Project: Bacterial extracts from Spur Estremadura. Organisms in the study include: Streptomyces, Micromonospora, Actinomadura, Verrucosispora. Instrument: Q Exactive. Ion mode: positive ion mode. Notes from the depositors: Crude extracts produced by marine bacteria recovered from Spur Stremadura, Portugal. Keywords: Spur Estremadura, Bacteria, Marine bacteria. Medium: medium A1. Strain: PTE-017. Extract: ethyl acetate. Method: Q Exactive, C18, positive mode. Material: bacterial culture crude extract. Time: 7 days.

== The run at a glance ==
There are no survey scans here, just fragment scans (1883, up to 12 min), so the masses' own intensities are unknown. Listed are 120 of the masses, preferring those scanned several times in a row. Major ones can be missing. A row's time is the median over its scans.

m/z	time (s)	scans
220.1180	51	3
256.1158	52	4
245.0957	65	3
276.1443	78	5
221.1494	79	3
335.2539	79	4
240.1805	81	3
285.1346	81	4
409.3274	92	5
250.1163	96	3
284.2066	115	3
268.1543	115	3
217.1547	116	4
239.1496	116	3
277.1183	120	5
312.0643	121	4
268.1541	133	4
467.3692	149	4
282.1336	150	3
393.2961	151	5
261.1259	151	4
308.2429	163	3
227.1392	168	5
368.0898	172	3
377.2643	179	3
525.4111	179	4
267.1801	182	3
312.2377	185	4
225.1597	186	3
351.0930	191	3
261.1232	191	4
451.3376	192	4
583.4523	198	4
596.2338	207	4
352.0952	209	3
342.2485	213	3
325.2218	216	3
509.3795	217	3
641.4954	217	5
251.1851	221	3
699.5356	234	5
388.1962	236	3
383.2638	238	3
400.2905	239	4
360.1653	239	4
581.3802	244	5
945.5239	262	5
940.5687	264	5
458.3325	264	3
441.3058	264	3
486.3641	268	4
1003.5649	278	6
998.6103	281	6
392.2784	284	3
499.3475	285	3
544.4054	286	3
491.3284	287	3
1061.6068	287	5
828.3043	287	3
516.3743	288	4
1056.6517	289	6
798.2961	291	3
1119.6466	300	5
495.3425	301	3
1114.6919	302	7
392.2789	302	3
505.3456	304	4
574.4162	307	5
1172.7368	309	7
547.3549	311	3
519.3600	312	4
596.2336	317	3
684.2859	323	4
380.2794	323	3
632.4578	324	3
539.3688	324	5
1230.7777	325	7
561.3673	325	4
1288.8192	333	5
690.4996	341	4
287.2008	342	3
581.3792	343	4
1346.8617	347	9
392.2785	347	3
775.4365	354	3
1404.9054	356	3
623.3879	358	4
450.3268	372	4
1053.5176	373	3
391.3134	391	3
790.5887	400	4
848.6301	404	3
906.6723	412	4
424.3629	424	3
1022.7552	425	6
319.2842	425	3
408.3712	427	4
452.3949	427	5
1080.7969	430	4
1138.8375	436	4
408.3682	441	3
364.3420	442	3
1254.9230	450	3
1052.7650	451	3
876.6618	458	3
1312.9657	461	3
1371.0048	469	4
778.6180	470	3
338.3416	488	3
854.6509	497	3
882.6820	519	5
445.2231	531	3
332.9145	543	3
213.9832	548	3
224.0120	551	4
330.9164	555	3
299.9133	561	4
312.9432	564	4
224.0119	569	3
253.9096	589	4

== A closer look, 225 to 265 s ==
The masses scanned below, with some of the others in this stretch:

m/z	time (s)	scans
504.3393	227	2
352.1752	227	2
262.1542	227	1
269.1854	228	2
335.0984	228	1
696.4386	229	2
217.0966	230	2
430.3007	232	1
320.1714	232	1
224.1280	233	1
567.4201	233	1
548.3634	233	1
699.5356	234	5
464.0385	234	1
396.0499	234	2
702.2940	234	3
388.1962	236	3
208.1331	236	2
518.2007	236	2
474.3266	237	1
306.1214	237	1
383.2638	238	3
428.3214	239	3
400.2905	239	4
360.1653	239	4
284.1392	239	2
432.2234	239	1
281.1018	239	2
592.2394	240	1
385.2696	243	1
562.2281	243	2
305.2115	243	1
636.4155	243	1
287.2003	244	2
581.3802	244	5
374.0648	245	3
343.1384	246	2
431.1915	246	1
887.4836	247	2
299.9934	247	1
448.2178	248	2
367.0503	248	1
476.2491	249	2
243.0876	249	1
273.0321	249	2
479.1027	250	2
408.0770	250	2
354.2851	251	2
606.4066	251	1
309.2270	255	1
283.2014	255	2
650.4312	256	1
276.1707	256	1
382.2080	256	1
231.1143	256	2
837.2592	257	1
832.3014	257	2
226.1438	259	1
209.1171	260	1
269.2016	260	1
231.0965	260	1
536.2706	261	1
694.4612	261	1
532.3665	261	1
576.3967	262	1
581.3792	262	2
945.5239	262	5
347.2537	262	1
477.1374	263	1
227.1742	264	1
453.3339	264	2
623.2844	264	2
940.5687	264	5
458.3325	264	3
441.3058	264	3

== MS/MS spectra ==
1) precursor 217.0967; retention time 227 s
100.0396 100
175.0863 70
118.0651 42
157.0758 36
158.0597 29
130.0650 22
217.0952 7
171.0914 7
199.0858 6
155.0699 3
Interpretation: The ion is C12H13N2O2+. (p = 1.00).
Assigned peaks: 217.0952: precursor; 199.0858: C12H11N2O+ loss of H2O; 175.0863: C10H11N2O+ loss of C2H2O; 171.0914: C11H11N2+ loss of CH2O2; 158.0597: C10H8NO+ loss of C2H5NO; 157.0758: C10H9N2+ loss of C2H4O2; 130.0650: C9H8N+ loss of C3H5NO2; 118.0651: C8H8N+ loss of C4H5NO2; 100.0396: C4H6NO2+

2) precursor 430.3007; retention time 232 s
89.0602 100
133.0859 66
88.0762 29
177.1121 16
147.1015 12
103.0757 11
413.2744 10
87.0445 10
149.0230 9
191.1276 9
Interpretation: The ion is C19H44NO9+. (p = 0.98).
Assigned peaks: 413.2744: C19H41O9+ loss of NH3; 191.1276: C9H19O4+; 177.1121: C8H17O4+; 149.0230: C8H5O3+; 147.1015: C7H15O3+; 133.0859: C6H13O3+; 103.0757: C5H11O2+; 89.0602: C4H9O2+; 87.0445: C4H7O2+

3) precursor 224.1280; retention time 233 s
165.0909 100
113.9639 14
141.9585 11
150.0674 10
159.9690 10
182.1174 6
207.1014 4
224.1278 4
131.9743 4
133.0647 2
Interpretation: The ion is C12H18NO3+. (p = 1.00).
Assigned peaks: 224.1278: precursor; 207.1014: C12H15O3+ loss of NH3; 182.1174: C10H16NO2+ loss of C2H2O; 165.0909: C10H13O2+ loss of C2H5NO; 150.0674: C9H10O2+•

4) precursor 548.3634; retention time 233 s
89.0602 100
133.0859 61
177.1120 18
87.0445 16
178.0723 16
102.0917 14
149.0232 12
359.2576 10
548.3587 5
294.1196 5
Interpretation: Ion C24H54NO12+, likely [M+NH4]+ of C24H50O12; structure open. (p = 0.90).
Assigned peaks: 548.3587: precursor; 294.1196: C11H20NO8+; 177.1120: C8H17O4+; 149.0232: C8H5O3+; 133.0859: C6H13O3+; 89.0602: C4H9O2+; 87.0445: C4H7O2+
Candidates for C24H50O12 [M+NH4]+, with the chance of each: 0.13 CCOCCOCCOCCOCCOCCOCCOCCOCCOCCOCCOCCO (in silico); 0.87 none of these

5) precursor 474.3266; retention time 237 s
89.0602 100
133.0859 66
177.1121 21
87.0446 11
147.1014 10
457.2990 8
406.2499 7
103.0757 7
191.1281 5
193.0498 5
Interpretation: Ion C21H48NO10+, likely [M+NH4]+ of C21H44O10; structure open. (p = 0.96). Likely class: Organooxygen compounds.
Assigned peaks: 457.2990: C21H45O10+ loss of NH3; 193.0498: C10H9O4+; 191.1281: C9H19O4+; 177.1121: C8H17O4+; 147.1014: C7H15O3+; 133.0859: C6H13O3+; 103.0757: C5H11O2+; 89.0602: C4H9O2+; 87.0446: C4H7O2+
Candidates for C21H44O10 [M+NH4]+, with the chance of each: 0.12 CCOCCOCCOCCOCCOCCOCCOCCOCCOCCOC; 0.88 none of these

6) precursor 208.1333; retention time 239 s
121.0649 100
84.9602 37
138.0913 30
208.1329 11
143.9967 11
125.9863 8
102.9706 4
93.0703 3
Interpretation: The ion is C12H18NO2+. (p = 1.00).
Assigned peaks: 208.1329: precursor; 138.0913: C8H12NO+ loss of C4H6O; 121.0649: C8H9O+ loss of C4H9NO

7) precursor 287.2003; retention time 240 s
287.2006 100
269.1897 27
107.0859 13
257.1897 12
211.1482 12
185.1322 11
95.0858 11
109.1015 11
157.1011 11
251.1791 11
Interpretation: The ion is C19H27O2+. (p = 1.00).
Assigned peaks: 287.2006: precursor; 269.1897: C19H25O+ loss of H2O; 257.1897: C18H25O+ loss of CH2O; 251.1791: C19H23+ loss of 2 H2O; 211.1482: C16H19+ loss of C3H8O2; 185.1322: C14H17+; 157.1011: C12H13+; 109.1015: C8H13+; 107.0859: C8H11+; 95.0858: C7H11+

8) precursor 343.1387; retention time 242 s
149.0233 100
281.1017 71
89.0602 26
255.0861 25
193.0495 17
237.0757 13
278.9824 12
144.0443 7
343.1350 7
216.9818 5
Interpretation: Ion C16H23O8+, likely [M+H]+ of C16H22O8; structure open. (p = 0.95). Likely class: Benzene and substituted derivatives.
Assigned peaks: 343.1350: precursor; 281.1017: C14H17O6+ loss of C2H6O2; 255.0861: C12H15O6+ loss of C4H8O2; 237.0757: C12H13O5+; 193.0495: C10H9O4+; 149.0233: C8H5O3+; 89.0602: C4H9O2+
Candidates for C16H22O8 [M+H]+, with the chance of each: 0.11 bis[2-(2-hydroxyethoxy)ethyl] benzene-1,3-dicarboxylate, O=C(OCCOCCO)c1cccc(C(=O)OCCOCCO)c1; 0.10 bis[2-(2-hydroxyethoxy)ethyl] benzene-1,4-dicarboxylate, O=C(OCCOCCO)c1ccc(C(=O)OCCOCCO)cc1; 0.79 none of these

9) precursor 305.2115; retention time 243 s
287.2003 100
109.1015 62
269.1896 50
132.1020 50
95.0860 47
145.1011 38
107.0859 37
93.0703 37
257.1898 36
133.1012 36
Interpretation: Ion C19H29O3+, likely [M+H]+ of C19H28O3; structure open. (p = 0.85).
Assigned peaks: 287.2003: C19H27O2+ loss of H2O; 269.1896: C19H25O+ loss of 2 H2O; 257.1898: C18H25O+ loss of CH4O2; 145.1011: C11H13+; 133.1012: C10H13+; 109.1015: C8H13+; 107.0859: C8H11+; 95.0860: C7H11+; 93.0703: C7H9+
Candidates for C19H28O3 [M+H]+, with the chance of each: 0.14 11-Ketoandrosterone, CC12CC(=O)C3C(CCC4CC(O)CCC43C)C1CCC2=O; 0.86 none of these

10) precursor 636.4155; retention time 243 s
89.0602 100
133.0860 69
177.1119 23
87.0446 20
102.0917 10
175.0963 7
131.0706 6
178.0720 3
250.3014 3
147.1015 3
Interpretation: Ion C28H62NO14+, likely [M+NH4]+ of C28H58O14; structure open. (p = 0.93).
Assigned peaks: 177.1119: C8H17O4+; 175.0963: C8H15O4+; 133.0860: C6H13O3+; 131.0706: C6H11O3+; 89.0602: C4H9O2+; 87.0446: C4H7O2+
Candidates for C28H58O14 [M+NH4]+, with the chance of each: 0.19 CCOCCOCCOCCOCCOCCOCCOCCOCCOCCOCCOCCOCCOCCO; 0.13 OCCOCCOCCOCCOCCOCCOCCCCOCCOCCOCCOCCOCCOCCO (in silico); 0.68 none of these

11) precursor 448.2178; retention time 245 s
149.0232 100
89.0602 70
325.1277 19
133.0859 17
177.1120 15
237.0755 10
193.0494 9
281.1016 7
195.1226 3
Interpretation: Ion C20H34NO10+, likely [M+NH4]+ of C20H30O10; structure open. (p = 0.99). Likely class: Benzene and substituted derivatives.
Assigned peaks: 237.0755: C12H13O5+; 193.0494: C10H9O4+; 177.1120: C8H17O4+; 149.0232: C8H5O3+; 133.0859: C6H13O3+; 89.0602: C4H9O2+
Candidates for C20H30O10 [M+NH4]+, with the chance of each: 0.43 O=C(OCCOCCOCCO)c1ccccc1C(=O)OCCOCCOCCO; 0.06 O=C(OCCOCCOCCO)c1ccc(C(=O)OCCOCCOCCO)cc1; 0.05 O=C(OCCOCCO)c1ccccc1C(=O)OCCOCCOCCOCCO (in silico); 0.46 none of these

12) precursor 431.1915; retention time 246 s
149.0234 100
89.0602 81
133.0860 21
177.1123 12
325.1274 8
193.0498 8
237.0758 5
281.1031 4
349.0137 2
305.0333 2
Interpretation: Comes out with scan 11, and the two masses fit one molecule, C20H30O10, as [M+NH4]+ there and [M+H]+ here. The ion is then C20H31O10+.
Assigned peaks: 325.1274: C16H21O7+; 281.1031: C14H17O6+; 237.0758: C12H13O5+; 193.0498: C10H9O4+; 177.1123: C8H17O4+; 149.0234: C8H5O3+; 133.0860: C6H13O3+; 89.0602: C4H9O2+
Candidates for C20H30O10 [M+H]+, with the chance of each: 0.45 O=C(OCCOCCOCCO)c1ccccc1C(=O)OCCOCCOCCO; 0.05 O=C(OCCOCCO)c1ccccc1C(=O)OCCOCCOCCOCCO (in silico); 0.50 none of these

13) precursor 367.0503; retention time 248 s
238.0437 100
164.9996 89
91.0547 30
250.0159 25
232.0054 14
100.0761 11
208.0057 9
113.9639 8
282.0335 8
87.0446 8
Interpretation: Low-mass fragments fit 100.0761 C5H10NO+, 91.0547 C7H7+, 87.0446 C4H7O2+. Possible markers: 91.0547 (benzyl or tropylium). Ranked ion formulas (unconfirmed): C17H11N4O4S+ 0.09. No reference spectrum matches.

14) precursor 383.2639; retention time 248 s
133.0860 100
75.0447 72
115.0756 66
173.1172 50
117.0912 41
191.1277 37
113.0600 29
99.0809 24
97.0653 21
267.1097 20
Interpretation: Ion C18H39O8+, likely [M+H]+ of C18H38O8; structure open. (p = 0.94).
Assigned peaks: 191.1277: C9H19O4+; 173.1172: C9H17O3+; 133.0860: C6H13O3+; 117.0912: C6H13O2+; 115.0756: C6H11O2+; 113.0600: C6H9O2+; 99.0809: C6H11O+; 97.0653: C6H9O+; 75.0447: C3H7O2+

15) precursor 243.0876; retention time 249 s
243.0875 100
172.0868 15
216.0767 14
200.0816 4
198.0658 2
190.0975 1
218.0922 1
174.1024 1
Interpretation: [M+H]+, C12H10N4O2, Cc1cc2nc3nc(O)nc(O)c3nc2cc1C, lumichrome [level 2].
Assigned peaks: 243.0875: precursor; 216.0767: C11H10N3O2+ loss of HCN; 200.0816: C11H10N3O+ loss of HNCO; 198.0658: C11H8N3O+ loss of CH3NO; 172.0868: C10H10N3+ loss of C2HNO2

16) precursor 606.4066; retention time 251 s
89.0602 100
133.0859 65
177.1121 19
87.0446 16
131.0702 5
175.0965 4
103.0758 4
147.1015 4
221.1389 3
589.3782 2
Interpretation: Ion C27H60NO13+, likely [M+NH4]+ of C27H56O13; structure open. (p = 0.99). Likely class: Organooxygen compounds.
Assigned peaks: 177.1121: C8H17O4+; 175.0965: C8H15O4+; 133.0859: C6H13O3+; 131.0702: C6H11O3+; 103.0758: C5H11O2+; 89.0602: C4H9O2+; 87.0446: C4H7O2+

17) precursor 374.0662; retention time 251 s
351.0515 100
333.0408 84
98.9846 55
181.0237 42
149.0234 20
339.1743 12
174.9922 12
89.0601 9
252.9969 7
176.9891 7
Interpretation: Low-mass fragments fit 89.0601 C4H9O2+. Formula: undetermined. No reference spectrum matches.

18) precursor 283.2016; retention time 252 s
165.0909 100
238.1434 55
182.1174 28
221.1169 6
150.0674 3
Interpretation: Ion C15H27N2O3+, likely [M+NH4]+ of C15H23NO3; structure open. (p = 0.85). Likely class: Benzene and substituted derivatives.
Assigned peaks: 238.1434: C13H20NO3+ loss of C2H7N; 182.1174: C10H16NO2+; 165.0909: C10H13O2+
Candidates for C15H23NO3 [M+NH4]+, with the chance of each: 0.34 N-[2-(3,4-dimethoxyphenyl)ethyl]pentanamide, CCCCC(=O)NCCc1ccc(OC)c(OC)c1; 0.06 N-[2-(3,4-dimethoxyphenyl)ethyl]-3-methylbutanamide, COc1ccc(CCNC(=O)CC(C)C)cc1OC; 0.60 none of these

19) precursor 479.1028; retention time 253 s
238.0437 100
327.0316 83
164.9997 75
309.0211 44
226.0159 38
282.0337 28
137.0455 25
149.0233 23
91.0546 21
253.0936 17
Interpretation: Low-mass fragments fit 91.0546 C7H7+. Possible markers: 91.0546 (benzyl or tropylium). Formula: undetermined. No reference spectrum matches.

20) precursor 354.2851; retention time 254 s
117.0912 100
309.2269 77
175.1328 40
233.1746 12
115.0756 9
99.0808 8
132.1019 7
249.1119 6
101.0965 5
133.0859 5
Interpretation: Ion C17H40NO6+, likely [M+NH4]+ of C17H36O6; structure open. (p = 0.96).
Assigned peaks: 309.2269: C15H33O6+ loss of C2H7N; 175.1328: C9H19O3+; 133.0859: C6H13O3+; 117.0912: C6H13O2+; 115.0756: C6H11O2+; 101.0965: C6H13O+; 99.0808: C6H11O+
Candidates for C17H36O6 [M+NH4]+, with the chance of each: 0.43 CCOCC(C)OCC(C)OCC(C)OCC(C)OCC(C)O; 0.11 CCOC(C)COC(C)COC(C)COC(C)COC(C)CO; 0.03 CCOCCCOCCCOCCCOCCCOCCCO (in silico); 0.43 none of these

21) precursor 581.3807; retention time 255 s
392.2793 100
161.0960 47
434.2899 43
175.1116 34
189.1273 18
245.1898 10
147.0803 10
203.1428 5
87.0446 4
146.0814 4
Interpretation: Ranked ion formulas (unconfirmed): C31H53N2O8+ 0.19. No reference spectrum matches.

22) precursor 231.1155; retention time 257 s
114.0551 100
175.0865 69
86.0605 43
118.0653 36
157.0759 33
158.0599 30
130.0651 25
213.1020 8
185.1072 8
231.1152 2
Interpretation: Low-mass fragments fit 114.0551 C5H8NO2+, 86.0605 C4H8NO+. Formula: undetermined. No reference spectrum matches.

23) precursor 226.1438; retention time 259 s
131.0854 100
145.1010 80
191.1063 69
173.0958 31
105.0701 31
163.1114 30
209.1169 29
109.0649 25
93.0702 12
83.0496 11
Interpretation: The ion is C12H20NO3+. (p = 0.99).
Assigned peaks: 209.1169: C12H17O3+ loss of NH3; 191.1063: C12H15O2+ loss of H2O + NH3; 173.0958: C12H13O+ loss of 2 H2O + NH3; 163.1114: C11H15O+ loss of CH5NO2; 145.1010: C11H13+; 131.0854: C10H11+; 109.0649: C7H9O+; 105.0701: C8H9+; 93.0702: C7H9+; 83.0496: C5H7O+

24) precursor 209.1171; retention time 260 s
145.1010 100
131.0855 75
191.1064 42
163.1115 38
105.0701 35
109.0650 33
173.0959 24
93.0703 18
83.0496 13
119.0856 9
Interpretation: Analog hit: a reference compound | CCC=Cc1oc(O)c2c1CCC=C2 | [M+H]+ | delta +18.0106 | +H2O. That gives C12H17O3+. The scaffold is a hypothesis.
Assigned peaks: 191.1064: C12H15O2+ loss of H2O; 173.0959: C12H13O+ loss of 2 H2O; 163.1115: C11H15O+ loss of CH2O2; 145.1010: C11H13+ loss of CH2O2 + H2O; 131.0855: C10H11+ loss of C2H6O3; 119.0856: C9H11+ loss of C3H6O3; 109.0650: C7H9O+; 105.0701: C8H9+; 93.0703: C7H9+; 83.0496: C5H7O+

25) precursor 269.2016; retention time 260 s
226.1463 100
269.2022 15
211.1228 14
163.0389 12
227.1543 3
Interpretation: Ion C18H25N2+, likely [M+H]+ of C18H24N2; structure open. (p = 0.99).
Assigned peaks: 269.2022: precursor; 226.1463: C15H18N2+•; 211.1228: C14H15N2+ loss of C4H10
Candidates for C18H24N2 [M+H]+, with the chance of each: 0.22 4-N-phenyl-1-N,4-N-di(propan-2-yl)benzene-1,4-diamine, CC(C)Nc1ccc(N(c2ccccc2)C(C)C)cc1; 0.03 N-propan-2-yl-4-[4-(propan-2-ylamino)phenyl]aniline, CC(C)Nc1ccc(-c2ccc(NC(C)C)cc2)cc1; 0.75 none of these

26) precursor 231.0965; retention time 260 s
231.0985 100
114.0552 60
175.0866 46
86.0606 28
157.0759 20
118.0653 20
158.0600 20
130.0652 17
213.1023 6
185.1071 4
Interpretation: Low-mass fragments fit 157.0759 C10H9N2+, 130.0652 C9H8N+, 118.0653 C8H8N+, 114.0552 C5H8NO2+, 86.0606 C4H8NO+. Possible markers: 130.0652 (indole methylene). Formula: undetermined. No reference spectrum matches.

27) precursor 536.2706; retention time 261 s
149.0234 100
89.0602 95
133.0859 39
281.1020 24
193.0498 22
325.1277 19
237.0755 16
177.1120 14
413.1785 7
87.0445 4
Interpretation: Ion C24H42NO12+, likely [M+NH4]+ of C24H38O12; structure open. (p = 0.99).
Assigned peaks: 281.1020: C14H17O6+; 237.0755: C12H13O5+; 193.0498: C10H9O4+; 177.1120: C8H17O4+; 149.0234: C8H5O3+; 133.0859: C6H13O3+; 89.0602: C4H9O2+; 87.0445: C4H7O2+
Candidates for C24H38O12 [M+NH4]+, with the chance of each: 0.16 O=C(O)c1ccccc1C(=O)OCCOCCOCCOCCOCCOCCOCCOCCO (in silico); 0.03 O=C(OCCOCCOCCOCCO)c1ccccc1C(=O)OCCOCCOCCOCCO; 0.81 none of these

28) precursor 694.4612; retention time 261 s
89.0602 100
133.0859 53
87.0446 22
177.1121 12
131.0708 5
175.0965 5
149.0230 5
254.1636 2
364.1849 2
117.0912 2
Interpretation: Ion C31H68NO15+, likely [M+NH4]+ of C31H64O15; structure open. (p = 0.85).
Assigned peaks: 177.1121: C8H17O4+; 175.0965: C8H15O4+; 149.0230: C8H5O3+; 133.0859: C6H13O3+; 131.0708: C6H11O3+; 89.0602: C4H9O2+; 87.0446: C4H7O2+

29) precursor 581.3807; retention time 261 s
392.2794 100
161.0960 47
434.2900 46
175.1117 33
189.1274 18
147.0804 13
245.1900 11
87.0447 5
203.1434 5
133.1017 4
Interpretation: Low-mass fragments fit 87.0447 C4H7O2+. Ranked ion formulas (unconfirmed): C31H53N2O8+ 0.16. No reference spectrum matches.

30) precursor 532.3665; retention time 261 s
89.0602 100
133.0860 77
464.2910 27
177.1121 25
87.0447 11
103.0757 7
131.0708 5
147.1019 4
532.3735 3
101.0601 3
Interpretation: Ion C24H54NO11+, likely [M+NH4]+ of C24H50O11; structure open. (p = 0.94).
Assigned peaks: 532.3735: precursor; 177.1121: C8H17O4+; 133.0860: C6H13O3+; 131.0708: C6H11O3+; 103.0757: C5H11O2+; 89.0602: C4H9O2+; 87.0447: C4H7O2+
Candidates for C24H50O11 [M+NH4]+, with the chance of each: 0.08 CC(CO)OCC(C)OCC(C)OCC(C)OCCOCCOCCOCCOCCOCCO (in silico); 0.08 CCCCOCCOCCOCCOCCOCCOCCOCCOCCOCCOCCO; 0.04 CCC(C)OCCOCCOCCOCCOCCOCCOCCOCCOCCOCCO; 0.80 none of these

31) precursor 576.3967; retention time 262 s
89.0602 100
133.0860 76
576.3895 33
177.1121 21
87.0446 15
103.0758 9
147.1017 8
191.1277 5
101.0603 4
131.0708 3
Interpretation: Ion C26H58NO12+, likely [M+NH4]+ of C26H54O12; structure open. (p = 0.96).
Assigned peaks: 576.3895: precursor; 191.1277: C9H19O4+; 177.1121: C8H17O4+; 147.1017: C7H15O3+; 133.0860: C6H13O3+; 103.0758: C5H11O2+; 101.0603: C5H9O2+; 89.0602: C4H9O2+; 87.0446: C4H7O2+
Candidates for C26H54O12 [M+NH4]+, with the chance of each: 0.21 COCCOCCOCCOCCOCCOCCOCCOCCOCCOCCOCCOC(C)C; 0.09 CCCOCCOCCOCCOCCOCCOCCOCCOCCOCCOCCOCCOC; 0.04 CCCOCCOCCOCCOCC(COCCOCCOCCOC)OCCOCCOCCOC; 0.66 none of these

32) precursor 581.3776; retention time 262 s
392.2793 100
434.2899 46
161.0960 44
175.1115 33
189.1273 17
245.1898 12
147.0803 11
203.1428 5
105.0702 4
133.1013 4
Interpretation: Ranked ion formulas (unconfirmed): C31H53N2O8+ 0.10. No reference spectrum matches.

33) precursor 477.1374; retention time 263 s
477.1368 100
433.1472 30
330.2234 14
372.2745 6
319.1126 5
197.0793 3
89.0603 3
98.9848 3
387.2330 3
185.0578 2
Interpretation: Mass differences fit CO2 to 433.1472. Low-mass fragments fit 89.0603 C4H9O2+. Formula: undetermined. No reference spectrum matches.

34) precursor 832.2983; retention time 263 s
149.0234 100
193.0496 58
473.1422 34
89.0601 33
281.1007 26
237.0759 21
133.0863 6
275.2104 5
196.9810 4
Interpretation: Ion C40H50NO18+, likely [M+NH4]+ of C40H46O18; structure open. (p = 0.83).
Assigned peaks: 473.1422: C24H25O10+; 281.1007: C14H17O6+; 237.0759: C12H13O5+; 193.0496: C10H9O4+; 149.0234: C8H5O3+; 133.0863: C6H13O3+; 89.0601: C4H9O2+
Candidates for C40H46O18 [M+NH4]+, with the chance of each: 0.10 O=C(OCCOCCO)c1ccc(C(=O)OCCOCCOC(=O)c2ccc(C(=O)OCCOCCOC(=O)c3ccc(C(=O)OCCOCCO)cc3)cc2)cc1; 0.06 O=C(OCCOCCO)c1ccccc1C(=O)OCCOCCOC(=O)c1ccccc1C(=O)OCCOCCOC(=O)c1ccccc1C(=O)OCCOCCO (in silico); 0.03 O=C(OCCOCCOCCO)c1ccccc1C(=O)OCCOC(=O)c1ccccc1C(=O)OCCOC(=O)c1ccccc1C(=O)OCCOCCOCCO (in silico); 0.81 none of these

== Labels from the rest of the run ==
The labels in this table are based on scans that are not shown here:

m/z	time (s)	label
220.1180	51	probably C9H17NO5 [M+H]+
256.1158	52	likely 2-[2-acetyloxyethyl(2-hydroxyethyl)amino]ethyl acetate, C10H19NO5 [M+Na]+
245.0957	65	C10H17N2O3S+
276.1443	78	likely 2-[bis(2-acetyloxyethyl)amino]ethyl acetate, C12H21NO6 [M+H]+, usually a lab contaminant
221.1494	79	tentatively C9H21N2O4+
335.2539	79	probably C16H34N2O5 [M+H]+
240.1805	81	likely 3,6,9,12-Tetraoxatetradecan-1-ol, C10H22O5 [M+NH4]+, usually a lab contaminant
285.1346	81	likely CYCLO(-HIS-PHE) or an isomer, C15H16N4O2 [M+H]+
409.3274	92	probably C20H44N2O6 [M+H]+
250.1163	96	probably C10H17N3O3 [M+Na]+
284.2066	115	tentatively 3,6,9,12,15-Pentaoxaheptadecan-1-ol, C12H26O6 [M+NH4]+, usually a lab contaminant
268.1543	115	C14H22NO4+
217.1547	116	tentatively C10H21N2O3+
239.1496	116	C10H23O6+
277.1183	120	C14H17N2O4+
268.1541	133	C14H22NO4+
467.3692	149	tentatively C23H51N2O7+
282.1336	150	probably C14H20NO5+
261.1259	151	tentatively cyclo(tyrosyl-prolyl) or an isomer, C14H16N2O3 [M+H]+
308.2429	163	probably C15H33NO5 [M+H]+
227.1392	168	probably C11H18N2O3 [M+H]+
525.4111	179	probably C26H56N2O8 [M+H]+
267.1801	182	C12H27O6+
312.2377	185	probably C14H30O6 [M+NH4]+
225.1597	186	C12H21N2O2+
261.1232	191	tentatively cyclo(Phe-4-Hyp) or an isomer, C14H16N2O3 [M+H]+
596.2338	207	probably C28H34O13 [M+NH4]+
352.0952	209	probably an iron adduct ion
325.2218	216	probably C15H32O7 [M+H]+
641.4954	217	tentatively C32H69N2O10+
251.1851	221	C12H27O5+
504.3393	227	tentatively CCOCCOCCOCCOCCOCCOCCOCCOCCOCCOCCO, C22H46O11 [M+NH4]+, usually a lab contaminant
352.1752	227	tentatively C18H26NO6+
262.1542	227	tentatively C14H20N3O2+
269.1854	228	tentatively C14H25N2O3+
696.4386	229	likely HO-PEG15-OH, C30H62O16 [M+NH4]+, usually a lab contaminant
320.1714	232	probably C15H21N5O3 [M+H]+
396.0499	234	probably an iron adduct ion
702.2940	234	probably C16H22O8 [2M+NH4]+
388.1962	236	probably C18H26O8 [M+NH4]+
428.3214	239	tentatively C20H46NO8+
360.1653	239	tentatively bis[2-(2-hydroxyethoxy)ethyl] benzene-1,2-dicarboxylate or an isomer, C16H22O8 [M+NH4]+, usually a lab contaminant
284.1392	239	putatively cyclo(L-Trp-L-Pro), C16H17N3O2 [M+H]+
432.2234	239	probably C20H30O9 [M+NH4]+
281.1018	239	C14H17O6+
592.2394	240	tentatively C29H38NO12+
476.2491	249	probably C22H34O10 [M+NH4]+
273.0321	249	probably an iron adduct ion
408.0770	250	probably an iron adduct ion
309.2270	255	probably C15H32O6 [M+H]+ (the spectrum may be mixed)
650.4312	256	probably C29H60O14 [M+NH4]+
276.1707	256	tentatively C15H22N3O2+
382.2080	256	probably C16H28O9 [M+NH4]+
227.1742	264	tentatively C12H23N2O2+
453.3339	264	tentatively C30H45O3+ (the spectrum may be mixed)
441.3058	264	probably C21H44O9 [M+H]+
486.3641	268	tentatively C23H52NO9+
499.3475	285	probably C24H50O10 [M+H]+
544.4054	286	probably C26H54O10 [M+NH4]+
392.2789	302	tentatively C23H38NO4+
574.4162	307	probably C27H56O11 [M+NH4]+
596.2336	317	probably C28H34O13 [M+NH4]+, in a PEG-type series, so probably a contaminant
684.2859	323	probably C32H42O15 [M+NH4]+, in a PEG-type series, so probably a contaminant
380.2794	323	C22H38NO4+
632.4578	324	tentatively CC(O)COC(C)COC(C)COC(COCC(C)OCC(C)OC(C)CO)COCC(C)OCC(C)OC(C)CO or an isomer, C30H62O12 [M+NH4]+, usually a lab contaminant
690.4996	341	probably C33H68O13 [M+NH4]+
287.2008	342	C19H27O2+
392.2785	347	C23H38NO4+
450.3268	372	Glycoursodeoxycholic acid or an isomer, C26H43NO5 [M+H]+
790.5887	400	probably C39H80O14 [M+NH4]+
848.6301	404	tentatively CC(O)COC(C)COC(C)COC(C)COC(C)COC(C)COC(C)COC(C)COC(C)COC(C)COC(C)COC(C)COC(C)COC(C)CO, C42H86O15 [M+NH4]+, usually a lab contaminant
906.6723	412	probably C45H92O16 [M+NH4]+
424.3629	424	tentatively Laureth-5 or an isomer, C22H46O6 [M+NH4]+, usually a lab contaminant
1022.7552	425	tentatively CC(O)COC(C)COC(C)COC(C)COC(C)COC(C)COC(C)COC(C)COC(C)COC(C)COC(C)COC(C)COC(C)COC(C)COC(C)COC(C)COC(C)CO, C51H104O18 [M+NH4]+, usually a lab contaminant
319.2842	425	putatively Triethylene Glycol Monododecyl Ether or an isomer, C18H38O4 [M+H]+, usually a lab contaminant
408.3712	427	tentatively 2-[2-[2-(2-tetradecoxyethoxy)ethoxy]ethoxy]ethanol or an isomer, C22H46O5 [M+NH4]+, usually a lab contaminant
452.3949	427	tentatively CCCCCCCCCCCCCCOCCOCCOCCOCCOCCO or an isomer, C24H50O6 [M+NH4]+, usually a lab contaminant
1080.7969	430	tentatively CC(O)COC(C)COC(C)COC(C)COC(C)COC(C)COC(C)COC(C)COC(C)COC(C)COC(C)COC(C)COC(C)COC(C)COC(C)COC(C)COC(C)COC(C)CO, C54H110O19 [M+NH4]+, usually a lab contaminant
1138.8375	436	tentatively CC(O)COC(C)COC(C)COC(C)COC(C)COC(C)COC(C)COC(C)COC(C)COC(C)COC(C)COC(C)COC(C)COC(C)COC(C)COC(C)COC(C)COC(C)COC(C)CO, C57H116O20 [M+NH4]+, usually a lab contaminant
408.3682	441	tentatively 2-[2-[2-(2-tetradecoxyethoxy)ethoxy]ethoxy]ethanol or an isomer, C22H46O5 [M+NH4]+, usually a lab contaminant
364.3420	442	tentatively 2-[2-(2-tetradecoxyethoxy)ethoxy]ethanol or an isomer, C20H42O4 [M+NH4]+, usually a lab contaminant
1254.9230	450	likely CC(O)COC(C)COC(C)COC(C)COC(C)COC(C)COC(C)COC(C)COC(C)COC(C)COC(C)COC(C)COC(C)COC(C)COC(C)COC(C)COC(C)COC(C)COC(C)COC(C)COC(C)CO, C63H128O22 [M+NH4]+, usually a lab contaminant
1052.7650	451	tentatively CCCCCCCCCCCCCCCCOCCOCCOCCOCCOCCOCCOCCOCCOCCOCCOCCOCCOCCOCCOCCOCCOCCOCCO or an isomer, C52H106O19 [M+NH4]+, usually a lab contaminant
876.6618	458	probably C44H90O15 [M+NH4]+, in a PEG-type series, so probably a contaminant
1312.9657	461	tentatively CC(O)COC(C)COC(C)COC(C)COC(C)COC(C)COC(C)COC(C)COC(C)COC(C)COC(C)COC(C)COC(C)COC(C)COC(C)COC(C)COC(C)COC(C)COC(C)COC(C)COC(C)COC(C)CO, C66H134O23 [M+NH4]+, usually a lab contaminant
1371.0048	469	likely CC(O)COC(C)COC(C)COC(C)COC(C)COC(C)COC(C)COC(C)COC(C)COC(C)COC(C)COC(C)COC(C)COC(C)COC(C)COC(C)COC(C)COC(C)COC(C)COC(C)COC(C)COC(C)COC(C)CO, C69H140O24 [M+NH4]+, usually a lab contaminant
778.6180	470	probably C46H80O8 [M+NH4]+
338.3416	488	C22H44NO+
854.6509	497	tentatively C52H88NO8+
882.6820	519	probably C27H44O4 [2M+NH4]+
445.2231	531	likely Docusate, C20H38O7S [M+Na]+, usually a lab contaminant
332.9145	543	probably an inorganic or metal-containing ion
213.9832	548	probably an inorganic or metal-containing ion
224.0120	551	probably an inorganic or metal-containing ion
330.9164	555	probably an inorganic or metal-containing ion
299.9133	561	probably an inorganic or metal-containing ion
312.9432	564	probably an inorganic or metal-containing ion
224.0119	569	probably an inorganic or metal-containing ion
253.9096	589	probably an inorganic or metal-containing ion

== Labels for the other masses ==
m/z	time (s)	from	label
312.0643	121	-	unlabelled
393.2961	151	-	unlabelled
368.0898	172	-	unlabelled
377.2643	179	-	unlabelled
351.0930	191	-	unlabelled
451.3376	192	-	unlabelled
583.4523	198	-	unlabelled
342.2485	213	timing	probably [M+NH4]+ of the molecule that gives 325.2218 (C15H32O7)
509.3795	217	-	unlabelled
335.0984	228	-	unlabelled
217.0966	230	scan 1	C12H13N2O2+
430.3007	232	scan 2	C19H44NO9+
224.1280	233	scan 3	C12H18NO3+
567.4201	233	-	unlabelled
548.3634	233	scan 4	probably C24H50O12 [M+NH4]+
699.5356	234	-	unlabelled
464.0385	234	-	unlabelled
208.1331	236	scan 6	C12H18NO2+
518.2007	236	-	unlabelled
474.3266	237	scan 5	probably C21H44O10 [M+NH4]+
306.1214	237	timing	probably [M+Na]+ of the molecule that gives 284.1392 (putatively cyclo(L-Trp-L-Pro))
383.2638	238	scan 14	probably C18H38O8 [M+H]+
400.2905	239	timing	probably [M+NH4]+ of the molecule that gives 383.2638 (C18H38O8)
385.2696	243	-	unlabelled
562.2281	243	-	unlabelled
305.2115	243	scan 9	probably C19H28O3 [M+H]+
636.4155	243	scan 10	probably C28H58O14 [M+NH4]+
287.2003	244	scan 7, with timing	probably [M+H-H2O]+ of the molecule that gives 305.2115 (C19H28O3)
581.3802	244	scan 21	unlabelled
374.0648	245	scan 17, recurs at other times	unlabelled (perhaps background, or a peak's tail)
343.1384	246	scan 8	probably C16H22O8 [M+H]+
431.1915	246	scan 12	probably C20H30O10 [M+H]+
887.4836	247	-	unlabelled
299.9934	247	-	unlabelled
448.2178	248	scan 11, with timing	probably [M+NH4]+ of the molecule that gives 431.1915 (C20H30O10)
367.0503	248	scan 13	unlabelled
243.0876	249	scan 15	putatively lumichrome, C12H10N4O2 [M+H]+
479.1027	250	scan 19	unlabelled
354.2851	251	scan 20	probably C17H36O6 [M+NH4]+
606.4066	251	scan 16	probably C27H56O13 [M+NH4]+
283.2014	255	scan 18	probably C15H23NO3 [M+NH4]+
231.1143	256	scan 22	unlabelled
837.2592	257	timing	probably [M+Na]+ of the molecule that gives 832.3014 (C40H46O18)
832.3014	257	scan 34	probably C40H46O18 [M+NH4]+
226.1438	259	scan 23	C12H20NO3+
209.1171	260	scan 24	C12H17O3+
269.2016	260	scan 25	probably C18H24N2 [M+H]+
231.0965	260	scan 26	unlabelled
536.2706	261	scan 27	probably C24H38O12 [M+NH4]+
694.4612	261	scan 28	probably C31H64O15 [M+NH4]+
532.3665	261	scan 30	probably C24H50O11 [M+NH4]+
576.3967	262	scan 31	probably C26H54O12 [M+NH4]+
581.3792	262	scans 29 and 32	unlabelled
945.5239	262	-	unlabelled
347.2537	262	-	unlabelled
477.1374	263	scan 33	unlabelled
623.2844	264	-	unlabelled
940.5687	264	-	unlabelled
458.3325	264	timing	probably [M+NH4]+ of the molecule that gives 441.3058 (C21H44O9)
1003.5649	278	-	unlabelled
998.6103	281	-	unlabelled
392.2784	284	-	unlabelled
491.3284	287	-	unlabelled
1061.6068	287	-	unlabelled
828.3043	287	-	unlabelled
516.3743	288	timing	probably [M+NH4]+ of the molecule that gives 499.3475 (C24H50O10)
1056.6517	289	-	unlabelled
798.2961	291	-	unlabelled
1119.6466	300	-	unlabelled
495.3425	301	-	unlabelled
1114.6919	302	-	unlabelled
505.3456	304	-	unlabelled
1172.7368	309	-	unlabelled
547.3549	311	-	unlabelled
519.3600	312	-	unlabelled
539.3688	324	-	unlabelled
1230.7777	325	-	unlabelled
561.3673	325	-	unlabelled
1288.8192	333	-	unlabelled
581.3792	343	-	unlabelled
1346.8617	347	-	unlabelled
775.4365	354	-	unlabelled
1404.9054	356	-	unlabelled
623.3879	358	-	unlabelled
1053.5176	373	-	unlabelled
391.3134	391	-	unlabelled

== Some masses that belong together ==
- At 216 s, 2 masses probably come from one molecule, C15H32O7: 325.2218 [M+H]+ and 342.2485 [M+NH4]+.
- At 238 s, 2 masses probably come from one molecule, C18H38O8: 383.2638 [M+H]+ and 400.2905 [M+NH4]+.
- At 239 s, 2 masses probably come from one molecule, putatively cyclo(L-Trp-L-Pro) (C16H17N3O2): 284.1392 [M+H]+ and 306.1214 [M+Na]+.
- At 243 s, 2 masses probably come from one molecule, C19H28O3: 305.2115 [M+H]+ and 287.2003 [M+H-H2O]+.
- At 246 s, 2 masses probably come from one molecule, C20H30O10: 431.1915 [M+H]+ and 448.2178 [M+NH4]+.
- At 257 s, 2 masses probably come from one molecule, C40H46O18: 832.3014 [M+NH4]+ and 837.2592 [M+Na]+.
- At 264 s, 2 masses probably come from one molecule, C21H44O9: 441.3058 [M+H]+ and 458.3325 [M+NH4]+.
- At 285 s, 2 masses probably come from one molecule, C24H50O10: 499.3475 [M+H]+ and 516.3743 [M+NH4]+.